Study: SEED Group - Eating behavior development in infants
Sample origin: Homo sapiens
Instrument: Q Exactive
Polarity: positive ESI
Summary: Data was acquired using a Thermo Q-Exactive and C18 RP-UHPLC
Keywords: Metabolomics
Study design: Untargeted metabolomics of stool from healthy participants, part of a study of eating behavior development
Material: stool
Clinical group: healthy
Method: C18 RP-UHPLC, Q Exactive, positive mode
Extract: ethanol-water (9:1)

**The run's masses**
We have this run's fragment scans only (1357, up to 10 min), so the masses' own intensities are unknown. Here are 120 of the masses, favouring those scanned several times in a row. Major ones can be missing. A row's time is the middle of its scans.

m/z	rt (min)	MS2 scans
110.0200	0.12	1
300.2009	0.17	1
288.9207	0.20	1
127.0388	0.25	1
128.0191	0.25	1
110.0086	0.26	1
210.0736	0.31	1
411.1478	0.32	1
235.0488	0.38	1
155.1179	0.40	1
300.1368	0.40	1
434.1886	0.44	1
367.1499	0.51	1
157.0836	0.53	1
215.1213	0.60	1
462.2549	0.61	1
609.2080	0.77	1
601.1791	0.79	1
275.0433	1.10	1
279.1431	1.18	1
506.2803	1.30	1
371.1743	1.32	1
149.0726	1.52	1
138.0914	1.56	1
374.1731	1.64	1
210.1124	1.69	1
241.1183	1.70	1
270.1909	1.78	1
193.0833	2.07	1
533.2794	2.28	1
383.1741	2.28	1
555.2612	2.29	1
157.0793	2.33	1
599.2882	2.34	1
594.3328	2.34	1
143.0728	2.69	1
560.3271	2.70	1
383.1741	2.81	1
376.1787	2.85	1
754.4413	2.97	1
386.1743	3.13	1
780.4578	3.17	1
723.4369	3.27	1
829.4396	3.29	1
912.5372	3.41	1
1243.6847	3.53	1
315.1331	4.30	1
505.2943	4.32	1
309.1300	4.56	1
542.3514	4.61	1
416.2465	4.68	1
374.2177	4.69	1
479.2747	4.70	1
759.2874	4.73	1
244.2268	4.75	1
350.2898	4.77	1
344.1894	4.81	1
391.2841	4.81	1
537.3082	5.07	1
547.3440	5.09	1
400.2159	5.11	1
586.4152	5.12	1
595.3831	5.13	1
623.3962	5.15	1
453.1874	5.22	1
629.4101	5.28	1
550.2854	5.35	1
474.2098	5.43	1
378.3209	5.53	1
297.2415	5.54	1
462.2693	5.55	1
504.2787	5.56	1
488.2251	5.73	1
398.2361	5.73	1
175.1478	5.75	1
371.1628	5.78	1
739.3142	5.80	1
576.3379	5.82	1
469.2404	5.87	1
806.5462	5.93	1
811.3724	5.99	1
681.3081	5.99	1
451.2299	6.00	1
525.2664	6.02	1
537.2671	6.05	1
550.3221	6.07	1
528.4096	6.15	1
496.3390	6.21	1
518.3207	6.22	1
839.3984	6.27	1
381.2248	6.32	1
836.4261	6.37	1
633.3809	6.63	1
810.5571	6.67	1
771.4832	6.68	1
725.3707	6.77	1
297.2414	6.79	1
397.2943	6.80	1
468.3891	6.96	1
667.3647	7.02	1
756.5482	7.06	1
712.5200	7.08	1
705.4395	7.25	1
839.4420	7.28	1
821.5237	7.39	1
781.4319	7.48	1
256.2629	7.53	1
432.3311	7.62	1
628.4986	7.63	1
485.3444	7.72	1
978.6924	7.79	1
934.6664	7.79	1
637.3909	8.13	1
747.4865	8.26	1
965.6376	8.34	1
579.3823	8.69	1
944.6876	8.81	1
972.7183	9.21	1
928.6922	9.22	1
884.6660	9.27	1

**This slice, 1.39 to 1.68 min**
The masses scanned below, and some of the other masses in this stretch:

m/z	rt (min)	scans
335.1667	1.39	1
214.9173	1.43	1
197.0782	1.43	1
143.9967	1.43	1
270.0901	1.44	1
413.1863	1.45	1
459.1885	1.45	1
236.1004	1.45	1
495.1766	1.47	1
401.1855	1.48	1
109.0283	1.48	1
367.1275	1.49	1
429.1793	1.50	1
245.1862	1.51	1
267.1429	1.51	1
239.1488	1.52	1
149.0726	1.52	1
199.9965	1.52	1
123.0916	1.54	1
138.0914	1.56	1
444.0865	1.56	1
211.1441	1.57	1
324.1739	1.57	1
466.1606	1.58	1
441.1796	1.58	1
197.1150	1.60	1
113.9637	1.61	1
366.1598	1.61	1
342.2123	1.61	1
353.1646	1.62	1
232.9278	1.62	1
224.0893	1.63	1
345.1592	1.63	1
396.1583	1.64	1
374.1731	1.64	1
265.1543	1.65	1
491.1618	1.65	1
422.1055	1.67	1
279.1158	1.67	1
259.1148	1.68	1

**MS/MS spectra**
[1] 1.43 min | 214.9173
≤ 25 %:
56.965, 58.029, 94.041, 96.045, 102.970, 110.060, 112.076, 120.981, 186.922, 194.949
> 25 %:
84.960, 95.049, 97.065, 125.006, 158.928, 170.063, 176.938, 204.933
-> Not annotated.

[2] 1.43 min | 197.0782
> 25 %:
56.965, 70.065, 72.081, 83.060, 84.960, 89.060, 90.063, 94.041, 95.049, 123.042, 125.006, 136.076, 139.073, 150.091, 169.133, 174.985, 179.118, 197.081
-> Low-mass fragments fit 89.060 C4H9O2+.

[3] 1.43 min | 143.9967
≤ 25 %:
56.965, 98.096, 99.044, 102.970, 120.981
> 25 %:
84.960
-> Likely inorganic or metal-containing ion. A better scan would help confirm this. Confidence 0.78.

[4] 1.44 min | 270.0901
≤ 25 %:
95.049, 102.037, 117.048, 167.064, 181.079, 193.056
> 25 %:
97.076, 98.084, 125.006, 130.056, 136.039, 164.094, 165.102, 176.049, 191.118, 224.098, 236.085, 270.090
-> Formula candidates: C11H16N3O3S+, score 0.64. Top candidate: [M+H]+ of C11H15N3O3S. Assuming C11H16N3O3S+: assigned product ions: 191.118 C11H15N2O+, 181.079 C9H13N2S+, 176.049 C5H10N3O2S+, 167.064 C8H11N2S+, 165.102 C9H13N2O+, 136.039 C7H6NO2+, 125.006 C6H5OS+, 117.048 C4H9N2S+, 102.037 C4H8NS+, 97.076 C5H9N2+, 95.049 C6H7O+.

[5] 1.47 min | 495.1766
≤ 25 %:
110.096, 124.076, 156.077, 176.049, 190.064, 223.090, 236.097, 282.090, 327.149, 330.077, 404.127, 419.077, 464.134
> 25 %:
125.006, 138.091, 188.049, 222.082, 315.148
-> Losses from the precursor: CH5N to 464.134. Low-mass fragments fit 138.091 C8H12NO+, 110.096 C7H12N+.

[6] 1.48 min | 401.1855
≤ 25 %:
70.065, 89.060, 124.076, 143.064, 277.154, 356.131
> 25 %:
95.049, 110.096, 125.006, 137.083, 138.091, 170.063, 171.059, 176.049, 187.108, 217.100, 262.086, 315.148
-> Formula candidates: C17H29N4O5S+, score 0.25. Low-mass fragments fit 138.091 C8H12NO+, 124.076 C7H10NO+, 110.096 C7H12N+, 95.049 C6H7O+, 89.060 C4H9O2+, 70.065 C4H8N+.

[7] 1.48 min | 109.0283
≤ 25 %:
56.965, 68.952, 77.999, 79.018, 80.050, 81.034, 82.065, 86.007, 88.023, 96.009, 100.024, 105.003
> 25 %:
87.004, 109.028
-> Tentative composition C6H5O2+. This spectrum alone may not be enough to confirm it. Much of the strong signal is not assigned to this ion.

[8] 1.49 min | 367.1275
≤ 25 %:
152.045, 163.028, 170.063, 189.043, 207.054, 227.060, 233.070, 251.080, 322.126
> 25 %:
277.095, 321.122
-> Formula candidates: C12H23N4O7S+, score 0.46. Losses from the precursor: CH2O2 to 321.122.

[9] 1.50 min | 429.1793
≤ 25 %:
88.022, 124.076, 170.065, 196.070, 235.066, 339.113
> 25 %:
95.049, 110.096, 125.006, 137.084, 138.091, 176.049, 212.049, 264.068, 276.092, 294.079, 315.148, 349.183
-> Formula candidates: C18H29N4O6S+, score 0.09. Low-mass fragments fit 138.091 C8H12NO+, 124.076 C7H10NO+, 110.096 C7H12N+, 95.049 C6H7O+.

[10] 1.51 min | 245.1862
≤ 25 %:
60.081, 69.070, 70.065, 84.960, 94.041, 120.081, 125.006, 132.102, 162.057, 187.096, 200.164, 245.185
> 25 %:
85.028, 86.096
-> Tentatively Leucylleucine, CC(C)CC(N)C(=O)NC(CC(C)C)C(=O)O or a related isomer (C12H24N2O3, [M+H]+). Confidence 0.53. Likely class: Carboxylic acids and derivatives.
Peak assignments:
  m/z 60.081 C3H10N+ (C9H15NO3 lost)
  m/z 69.070 C5H9+ (C7H16N2O3 lost)
  m/z 85.028 C4H5O2+ (C8H20N2O lost)
  m/z 86.096 C5H12N+ (C7H13NO3 lost)
  m/z 132.102 C6H14NO2+ (C6H11NO lost)
  m/z 200.164 C11H22NO2+ (CH3NO lost)
  m/z 245.185 C12H25N2O3+ (precursor)

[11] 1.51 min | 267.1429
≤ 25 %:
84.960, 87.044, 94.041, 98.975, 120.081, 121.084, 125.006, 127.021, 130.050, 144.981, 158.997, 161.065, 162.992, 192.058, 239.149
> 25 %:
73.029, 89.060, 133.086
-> Formula candidates: C11H23O7+, score 0.25. Losses from the precursor: C6H10O4 to 121.084. Low-mass fragments fit 130.050 C5H8NO3+, 89.060 C4H9O2+, 87.044 C4H7O2+, 73.029 C3H5O2+.

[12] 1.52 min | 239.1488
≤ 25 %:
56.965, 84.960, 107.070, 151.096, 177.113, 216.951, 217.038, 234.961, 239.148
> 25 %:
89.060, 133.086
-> Likely pentaethylene glycol, OCCOCCOCCOCCOCCO (C10H22O6, [M+H]+). Confidence 0.85. Likely class: Organooxygen compounds.
Possible structures for C10H22O6 [M+H]+ (probability):
  0.85 pentaethylene glycol, OCCOCCOCCOCCOCCO
  0.15 not listed
Peak assignments:
  m/z 89.060 C4H9O2+ (C6H14O4 lost)
  m/z 239.148 C10H23O6+ (precursor)

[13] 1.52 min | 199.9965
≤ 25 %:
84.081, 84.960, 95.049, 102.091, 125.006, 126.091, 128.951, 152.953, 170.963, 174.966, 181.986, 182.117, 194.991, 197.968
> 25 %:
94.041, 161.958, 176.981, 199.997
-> Likely inorganic or metal-containing ion. Confidence 0.80.

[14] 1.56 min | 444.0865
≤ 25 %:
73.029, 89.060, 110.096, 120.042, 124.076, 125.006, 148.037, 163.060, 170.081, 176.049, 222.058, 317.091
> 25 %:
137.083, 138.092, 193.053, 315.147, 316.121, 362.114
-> Formula candidates: C18H23NO8PS+, score 0.20. Low-mass fragments fit 138.092 C8H12NO+, 124.076 C7H10NO+, 110.096 C7H12N+, 89.060 C4H9O2+, 73.029 C3H5O2+.

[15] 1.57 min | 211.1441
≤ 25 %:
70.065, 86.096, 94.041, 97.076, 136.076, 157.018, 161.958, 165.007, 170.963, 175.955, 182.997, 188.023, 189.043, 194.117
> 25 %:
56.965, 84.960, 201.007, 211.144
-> C11H19N2O2+; most likely C11H15NO2 as [M+NH4]+. No structure assigned. Much of the strong signal is not assigned to this ion.

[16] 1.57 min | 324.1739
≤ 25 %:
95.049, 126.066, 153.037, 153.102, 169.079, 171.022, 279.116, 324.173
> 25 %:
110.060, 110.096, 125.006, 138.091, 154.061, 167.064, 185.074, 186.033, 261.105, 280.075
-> Formula candidates: C16H26N3O2S+, score 0.83. Top candidate: [M+H]+ of C16H25N3O2S. Assuming C16H26N3O2S+: assigned ions: 279.116 C14H19N2O2S+, 261.105 C14H17N2OS+, 186.033 C6H8N3O2S+, 185.074 C8H13N2OS+, 169.079 C8H13N2S+, 167.064 C8H11N2S+, 154.061 C6H8N3O2+, 153.102 C8H13N2O+, 153.037 C8H9OS+, 138.091 C8H12NO+, 126.066 C5H8N3O+, 125.006 C6H5OS+, 110.096 C7H12N+, 110.060 C6H8NO+, 95.049 C6H7O+. Losses from the precursor: C2H7N to 279.116.

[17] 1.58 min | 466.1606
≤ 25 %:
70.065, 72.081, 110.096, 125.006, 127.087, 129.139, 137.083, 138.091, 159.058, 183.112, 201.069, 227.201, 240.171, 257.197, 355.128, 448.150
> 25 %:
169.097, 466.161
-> Formula candidates: C25H28N3O2S2+, score 0.20; C19H29N3NaO7S+, score 0.10. Losses from the precursor: H2O to 448.150. Low-mass fragments fit 169.097 C8H13N2O2+, 138.091 C8H12NO+, 129.139 C7H17N2+, 127.087 C6H11N2O+, 110.096 C7H12N+, 72.081 C4H10N+, 70.065 C4H8N+.

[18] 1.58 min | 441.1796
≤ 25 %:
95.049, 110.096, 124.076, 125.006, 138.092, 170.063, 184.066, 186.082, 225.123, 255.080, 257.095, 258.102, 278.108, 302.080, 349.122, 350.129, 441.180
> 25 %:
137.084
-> Formula candidates: C19H29N4O6S+, score 0.09. Low-mass fragments fit 138.092 C8H12NO+, 95.049 C6H7O+.

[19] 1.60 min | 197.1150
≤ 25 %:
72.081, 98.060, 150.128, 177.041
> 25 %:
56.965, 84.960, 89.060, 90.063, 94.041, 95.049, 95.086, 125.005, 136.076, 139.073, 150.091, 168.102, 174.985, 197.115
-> Low-mass fragments fit 150.091 C9H12NO+, 89.060 C4H9O2+, 72.081 C4H10N+.

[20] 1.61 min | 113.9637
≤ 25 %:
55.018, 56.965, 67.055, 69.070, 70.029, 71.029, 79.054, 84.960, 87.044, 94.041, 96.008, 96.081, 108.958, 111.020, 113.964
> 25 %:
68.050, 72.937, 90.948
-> Reads as iron adduct ion (FeC2H4NO+). Confidence 0.97.

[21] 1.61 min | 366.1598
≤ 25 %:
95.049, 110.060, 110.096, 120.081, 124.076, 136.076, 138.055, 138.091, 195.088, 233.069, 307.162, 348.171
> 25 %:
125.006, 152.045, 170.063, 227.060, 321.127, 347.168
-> Low-mass fragments fit 138.091 C8H12NO+, 136.076 C8H10NO+, 124.076 C7H10NO+, 120.081 C8H10N+, 110.096 C7H12N+, 95.049 C6H7O+.

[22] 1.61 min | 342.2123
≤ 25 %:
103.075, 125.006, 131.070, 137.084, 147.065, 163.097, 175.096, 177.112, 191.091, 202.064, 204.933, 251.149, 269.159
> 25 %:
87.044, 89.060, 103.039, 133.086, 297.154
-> Tentatively CCOC(=O)COCCOCCOCCOCCOCCO or a related isomer (C14H28O8, [M+NH4]+). Confidence 0.51.
Possible structures for C14H28O8 [M+NH4]+ (probability):
  0.42 CCOC(=O)COCCOCCOCCOCCOCCO
  0.58 not listed
Peak assignments:
  m/z 87.044 C4H7O2+
  m/z 89.060 C4H9O2+
  m/z 103.039 C4H7O3+
  m/z 103.075 C5H11O2+
  m/z 131.070 C6H11O3+
  m/z 147.065 C6H11O4+
  m/z 163.097 C7H15O4+ (C7H17NO4 lost)
  m/z 175.096 C8H15O4+
  m/z 177.112 C8H17O4+ (C6H15NO4 lost)
  m/z 251.149 C11H23O6+ (C3H9NO2 lost)
  m/z 269.159 C11H25O7+ (C3H7NO lost)
  m/z 297.154 C12H25O8+ (C2H7N lost)

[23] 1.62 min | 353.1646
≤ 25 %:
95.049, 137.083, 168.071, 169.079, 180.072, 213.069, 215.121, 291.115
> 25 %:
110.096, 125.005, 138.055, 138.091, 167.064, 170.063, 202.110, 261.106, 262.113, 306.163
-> Low-mass fragments fit 138.091 C8H12NO+, 138.055 C7H8NO2+, 110.096 C7H12N+.

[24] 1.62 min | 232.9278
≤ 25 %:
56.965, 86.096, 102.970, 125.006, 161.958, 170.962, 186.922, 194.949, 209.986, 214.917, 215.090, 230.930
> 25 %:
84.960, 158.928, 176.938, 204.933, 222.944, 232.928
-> Likely inorganic or metal-containing ion. Confidence 0.80.

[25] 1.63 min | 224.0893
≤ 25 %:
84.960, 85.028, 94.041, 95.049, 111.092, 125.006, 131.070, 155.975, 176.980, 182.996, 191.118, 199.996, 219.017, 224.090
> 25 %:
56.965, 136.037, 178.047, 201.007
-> Tentative composition C9H15NNaO4+. A better scan would help confirm this.

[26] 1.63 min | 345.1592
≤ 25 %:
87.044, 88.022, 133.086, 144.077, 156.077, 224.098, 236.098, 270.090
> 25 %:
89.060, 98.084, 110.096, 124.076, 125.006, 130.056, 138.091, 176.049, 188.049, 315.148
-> Formula candidates: C14H25N4O4S+, score 0.23. Losses from the precursor: CH2O to 315.148. Low-mass fragments fit 138.091 C8H12NO+, 124.076 C7H10NO+, 110.096 C7H12N+, 89.060 C4H9O2+, 87.044 C4H7O2+.

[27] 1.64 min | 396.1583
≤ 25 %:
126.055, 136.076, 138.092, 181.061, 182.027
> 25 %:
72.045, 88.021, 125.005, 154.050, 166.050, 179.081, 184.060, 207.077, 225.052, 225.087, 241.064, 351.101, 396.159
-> C18H26N3O5S+; most likely C18H25N3O5S as [M+H]+. No structure assigned. Confidence 0.75.
Peak assignments:
  m/z 72.045 C3H6NO+
  m/z 88.021 C3H6NS+
  m/z 125.005 C6H5OS+
  m/z 126.055 C6H8NO2+
  m/z 136.076 C8H10NO+
  m/z 138.092 C8H12NO+
  m/z 154.050 C7H8NO3+
  m/z 166.050 C8H8NO3+
  m/z 179.081 C9H11N2O2+
  m/z 181.061 C8H9N2O3+
  m/z 182.027 C8H8NO2S+
  m/z 184.060 C8H10NO4+
  m/z 207.077 C10H11N2O3+ (C8H15NO2S lost)
  m/z 225.087 C10H13N2O4+ (C8H13NOS lost)
  m/z 241.064 C10H13N2O3S+ (C8H13NO2 lost)
  m/z 351.101 C16H19N2O5S+ (C2H7N lost)
  m/z 396.159 C18H26N3O5S+ (precursor)

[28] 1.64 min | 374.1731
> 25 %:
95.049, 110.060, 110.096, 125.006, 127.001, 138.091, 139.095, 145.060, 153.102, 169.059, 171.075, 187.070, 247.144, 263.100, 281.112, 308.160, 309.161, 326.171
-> Losses from the precursor: CH4S to 326.171. Low-mass fragments fit 138.091 C8H12NO+, 110.096 C7H12N+, 110.060 C6H8NO+.

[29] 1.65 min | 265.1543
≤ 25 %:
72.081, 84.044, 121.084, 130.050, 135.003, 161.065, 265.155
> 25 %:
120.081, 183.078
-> Tentatively Phenylalanylvaline, CC(C)C(NC(=O)C(N)Cc1ccccc1)C(=O)O or a related isomer (C14H20N2O3, [M+H]+). Confidence 0.60. Likely class: Carboxylic acids and derivatives.
Peak assignments:
  m/z 72.081 C4H10N+ (C10H11NO3 lost)
  m/z 120.081 C8H10N+ (C6H11NO3 lost)
  m/z 130.050 C5H8NO3+ (C9H13N lost)
  m/z 265.155 C14H21N2O3+ (precursor)

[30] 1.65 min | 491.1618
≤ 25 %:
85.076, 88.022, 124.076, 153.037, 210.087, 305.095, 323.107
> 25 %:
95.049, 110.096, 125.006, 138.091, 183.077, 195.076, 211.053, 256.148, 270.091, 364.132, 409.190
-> Low-mass fragments fit 138.091 C8H12NO+, 124.076 C7H10NO+, 110.096 C7H12N+, 95.049 C6H7O+, 85.076 C4H9N2+.

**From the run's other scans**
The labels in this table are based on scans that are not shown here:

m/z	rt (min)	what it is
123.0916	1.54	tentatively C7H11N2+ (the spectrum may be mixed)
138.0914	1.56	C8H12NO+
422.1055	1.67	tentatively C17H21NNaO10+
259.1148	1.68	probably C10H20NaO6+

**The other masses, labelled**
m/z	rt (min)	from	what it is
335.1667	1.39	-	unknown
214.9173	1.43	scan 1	unknown
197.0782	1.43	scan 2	unknown
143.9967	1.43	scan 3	probably an inorganic or metal-containing ion
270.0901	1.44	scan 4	unknown
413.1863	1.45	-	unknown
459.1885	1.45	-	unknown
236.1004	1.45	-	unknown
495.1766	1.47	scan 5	unknown
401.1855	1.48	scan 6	unknown
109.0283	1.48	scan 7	tentatively C6H5O2+ (the spectrum may be mixed)
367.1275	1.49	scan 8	unknown
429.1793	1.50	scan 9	unknown
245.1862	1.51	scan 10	tentatively Leucylleucine or an isomer, C12H24N2O3 [M+H]+
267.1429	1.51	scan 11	unknown
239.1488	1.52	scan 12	likely pentaethylene glycol, C10H22O6 [M+H]+, usually a lab contaminant
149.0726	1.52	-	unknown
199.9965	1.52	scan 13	probably an inorganic or metal-containing ion
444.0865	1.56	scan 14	unknown
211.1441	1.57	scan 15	probably C11H15NO2 [M+NH4]+ (the spectrum may be mixed)
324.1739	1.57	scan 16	unknown
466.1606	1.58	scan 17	unknown
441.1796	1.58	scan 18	unknown
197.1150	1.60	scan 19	unknown
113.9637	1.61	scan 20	probably an iron adduct ion
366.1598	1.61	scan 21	unknown
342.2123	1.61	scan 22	tentatively CCOC(=O)COCCOCCOCCOCCOCCO or an isomer, C14H28O8 [M+NH4]+, usually a lab contaminant
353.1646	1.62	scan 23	unknown
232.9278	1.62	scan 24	probably an inorganic or metal-containing ion
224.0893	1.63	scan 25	tentatively C9H15NNaO4+
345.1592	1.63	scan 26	unknown
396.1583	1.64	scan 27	probably C18H25N3O5S [M+H]+
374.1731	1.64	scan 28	unknown
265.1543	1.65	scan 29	tentatively Phenylalanylvaline or an isomer, C14H20N2O3 [M+H]+
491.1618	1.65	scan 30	unknown
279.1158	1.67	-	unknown